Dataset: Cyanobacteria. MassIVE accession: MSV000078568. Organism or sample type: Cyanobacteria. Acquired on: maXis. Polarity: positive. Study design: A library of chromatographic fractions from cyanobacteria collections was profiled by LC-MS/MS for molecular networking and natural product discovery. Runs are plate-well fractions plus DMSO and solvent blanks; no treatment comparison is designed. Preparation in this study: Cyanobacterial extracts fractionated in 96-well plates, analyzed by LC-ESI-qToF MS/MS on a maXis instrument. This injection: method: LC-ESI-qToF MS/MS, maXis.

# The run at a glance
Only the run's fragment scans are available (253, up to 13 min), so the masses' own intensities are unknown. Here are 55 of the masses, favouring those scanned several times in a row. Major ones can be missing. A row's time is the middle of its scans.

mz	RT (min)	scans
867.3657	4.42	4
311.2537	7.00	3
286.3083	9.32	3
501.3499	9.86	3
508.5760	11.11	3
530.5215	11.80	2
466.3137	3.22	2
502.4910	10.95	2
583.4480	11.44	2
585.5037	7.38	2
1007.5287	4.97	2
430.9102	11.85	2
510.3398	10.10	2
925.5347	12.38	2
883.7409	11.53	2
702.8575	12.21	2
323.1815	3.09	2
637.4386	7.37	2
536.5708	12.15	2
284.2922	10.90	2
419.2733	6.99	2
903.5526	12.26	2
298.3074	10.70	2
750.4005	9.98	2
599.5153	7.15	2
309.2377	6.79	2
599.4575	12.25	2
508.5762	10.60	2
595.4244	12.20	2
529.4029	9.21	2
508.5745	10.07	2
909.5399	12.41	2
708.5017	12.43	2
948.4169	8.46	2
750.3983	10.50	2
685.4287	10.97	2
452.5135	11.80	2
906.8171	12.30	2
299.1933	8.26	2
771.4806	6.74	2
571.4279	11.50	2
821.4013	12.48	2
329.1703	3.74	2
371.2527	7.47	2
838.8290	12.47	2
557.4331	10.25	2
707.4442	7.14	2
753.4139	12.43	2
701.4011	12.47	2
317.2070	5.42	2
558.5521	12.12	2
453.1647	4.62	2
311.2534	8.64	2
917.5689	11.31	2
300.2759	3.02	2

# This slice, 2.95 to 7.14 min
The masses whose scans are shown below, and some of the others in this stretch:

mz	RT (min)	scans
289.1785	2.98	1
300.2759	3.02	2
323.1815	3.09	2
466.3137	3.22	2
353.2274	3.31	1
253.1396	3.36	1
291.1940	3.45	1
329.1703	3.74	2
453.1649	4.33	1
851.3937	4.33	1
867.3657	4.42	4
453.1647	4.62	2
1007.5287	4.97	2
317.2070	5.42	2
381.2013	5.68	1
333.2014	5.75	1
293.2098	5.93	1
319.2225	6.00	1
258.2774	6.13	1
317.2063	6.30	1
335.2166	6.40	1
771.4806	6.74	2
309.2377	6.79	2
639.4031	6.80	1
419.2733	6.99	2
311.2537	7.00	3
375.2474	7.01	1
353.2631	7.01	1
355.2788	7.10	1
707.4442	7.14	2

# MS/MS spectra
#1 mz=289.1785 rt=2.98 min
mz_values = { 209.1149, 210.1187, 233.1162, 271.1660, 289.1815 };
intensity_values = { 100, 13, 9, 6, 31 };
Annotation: Best ion formula, uncertain: C18H25O3+. This scan alone may not settle the call. Confidence 0.68.
Annotated peaks:
209.1149: C12H17O3+ (C6H8 lost)
233.1162: C14H17O3+ (C4H8 lost)
271.1660: C18H23O2+ (H2O lost)
289.1815: precursor

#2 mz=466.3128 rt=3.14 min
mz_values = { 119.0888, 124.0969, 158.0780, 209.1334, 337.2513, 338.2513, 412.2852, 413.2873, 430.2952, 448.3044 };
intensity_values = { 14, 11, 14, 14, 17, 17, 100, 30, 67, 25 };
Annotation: Tentatively glycocholic acid, CC(CCC(=O)NCC(=O)O)C1CCC2C3C(O)CC4CC(O)CCC4(C)C3CC(O)C12C or a related isomer (C26H43NO6, [M+H]+). Confidence 0.58. Likely class: Steroids and steroid derivatives.
Annotated peaks:
209.1334: C16H17+
337.2513: C24H33O+
412.2852: C26H38NO3+ (3 H2O lost)
430.2952: C26H40NO4+ (2 H2O lost)
448.3044: C26H42NO5+ (H2O lost)

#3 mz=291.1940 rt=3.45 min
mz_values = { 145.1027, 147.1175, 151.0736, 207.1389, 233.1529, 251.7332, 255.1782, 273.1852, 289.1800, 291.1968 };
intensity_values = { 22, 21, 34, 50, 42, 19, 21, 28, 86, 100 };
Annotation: Best ion formula, uncertain: C18H27O3+. Confidence 0.55.
Annotated peaks:
145.1027: C11H13+ (C7H14O3 lost)
147.1175: C11H15+ (C7H12O3 lost)
151.0736: C9H11O2+ (C9H16O lost)
207.1389: C13H19O2+ (C5H8O lost)
233.1529: C15H21O2+ (C3H6O lost)
273.1852: C18H25O2+ (H2O lost)
291.1968: precursor

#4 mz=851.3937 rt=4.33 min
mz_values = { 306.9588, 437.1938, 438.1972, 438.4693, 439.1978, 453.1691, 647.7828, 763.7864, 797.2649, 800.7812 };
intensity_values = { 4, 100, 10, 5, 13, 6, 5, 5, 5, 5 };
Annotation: Best ion formula, uncertain: C48H60NaO12+. This scan alone may not settle the call. Confidence 0.77.

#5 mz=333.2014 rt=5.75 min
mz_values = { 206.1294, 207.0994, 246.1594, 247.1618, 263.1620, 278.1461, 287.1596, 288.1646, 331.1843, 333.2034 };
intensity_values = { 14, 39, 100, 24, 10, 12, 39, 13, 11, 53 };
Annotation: Best ion formula, uncertain: C18H30NaO4+. Confidence 0.53.
Candidates for C18H30O4 [M+Na]+, with the chance of each:
CCC(C)C(=O)CC=CCC1CC1CC(O)C(CC)C(=O)O: 0.06
ketomycolic acid type-3 (XIII'), CCC(C)C(=O)CC1CC1CC=CCC(O)C(CC)C(=O)O: 0.05
something else: 0.89
Annotated peaks:
287.1596: C16H24NaO3+ (C2H6O lost)
333.2034: precursor

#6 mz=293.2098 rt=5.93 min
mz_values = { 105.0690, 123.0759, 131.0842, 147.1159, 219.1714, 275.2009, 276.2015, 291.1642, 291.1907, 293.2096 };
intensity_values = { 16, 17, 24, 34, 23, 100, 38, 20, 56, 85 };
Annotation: Best ion formula, uncertain: C18H29O3+.

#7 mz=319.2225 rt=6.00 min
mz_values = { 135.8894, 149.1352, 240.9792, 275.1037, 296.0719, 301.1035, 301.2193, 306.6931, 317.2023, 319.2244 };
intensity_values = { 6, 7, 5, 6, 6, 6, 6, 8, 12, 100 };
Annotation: Best ion formula, uncertain: C18H32NaO3+. Another ion of the same compound would help confirm this.

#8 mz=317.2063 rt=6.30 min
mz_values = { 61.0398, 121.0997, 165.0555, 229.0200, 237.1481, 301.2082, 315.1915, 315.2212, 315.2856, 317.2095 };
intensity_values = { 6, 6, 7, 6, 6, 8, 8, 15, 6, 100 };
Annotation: Best ion formula, uncertain: C18H30NaO3+. Another ion of the same compound would help confirm this.

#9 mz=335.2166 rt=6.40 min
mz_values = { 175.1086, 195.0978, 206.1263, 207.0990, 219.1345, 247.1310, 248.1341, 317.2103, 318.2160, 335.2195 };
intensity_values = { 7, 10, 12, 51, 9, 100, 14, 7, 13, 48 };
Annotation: Ion C18H32NaO4+, likely [M+Na]+ of C18H32O4; structure open. This scan alone may not settle the call. Confidence 0.70.
Annotated peaks:
175.1086: C10H16NaO+ (C8H16O3 lost)
195.0978: C9H16NaO3+ (C9H16O lost)
207.0990: C10H16NaO3+ (C8H16O lost)
219.1345: C12H20NaO2+ (C6H12O2 lost)
247.1310: C13H20NaO3+ (C5H12O lost)
317.2103: C18H30NaO3+ (H2O lost)
335.2195: precursor

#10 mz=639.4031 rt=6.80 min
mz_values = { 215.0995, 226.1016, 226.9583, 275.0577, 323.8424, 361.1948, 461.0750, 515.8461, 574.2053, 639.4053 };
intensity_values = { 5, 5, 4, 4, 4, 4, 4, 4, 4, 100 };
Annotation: Best ion formula, uncertain: C33H60NaO10+. Another ion of the same compound would help confirm this.

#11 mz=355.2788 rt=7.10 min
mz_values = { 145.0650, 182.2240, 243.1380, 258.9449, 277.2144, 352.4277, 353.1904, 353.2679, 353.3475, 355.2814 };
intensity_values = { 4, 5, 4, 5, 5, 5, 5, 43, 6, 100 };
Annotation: Best ion formula, uncertain: C19H40NaO4+. Another ion of the same compound would help confirm this.

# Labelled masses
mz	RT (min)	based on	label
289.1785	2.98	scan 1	tentatively C18H25O3+
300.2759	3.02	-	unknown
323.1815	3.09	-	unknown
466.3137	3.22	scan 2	tentatively glycocholic acid or an isomer, C26H43NO6 [M+H]+
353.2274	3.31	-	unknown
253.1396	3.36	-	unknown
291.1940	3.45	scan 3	tentatively C18H27O3+
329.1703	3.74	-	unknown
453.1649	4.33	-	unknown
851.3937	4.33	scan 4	tentatively C48H60NaO12+
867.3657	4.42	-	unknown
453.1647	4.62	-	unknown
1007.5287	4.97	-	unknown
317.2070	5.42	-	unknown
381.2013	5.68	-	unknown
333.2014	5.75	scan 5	tentatively C18H30NaO4+
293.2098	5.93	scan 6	tentatively C18H29O3+
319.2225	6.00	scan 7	tentatively C18H32NaO3+
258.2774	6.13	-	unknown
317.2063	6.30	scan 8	tentatively C18H30NaO3+
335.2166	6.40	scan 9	probably C18H32O4 [M+Na]+
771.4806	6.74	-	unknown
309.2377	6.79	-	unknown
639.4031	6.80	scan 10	tentatively C33H60NaO10+
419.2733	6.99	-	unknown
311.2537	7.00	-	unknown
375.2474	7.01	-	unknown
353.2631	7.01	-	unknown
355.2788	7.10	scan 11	tentatively C19H40NaO4+
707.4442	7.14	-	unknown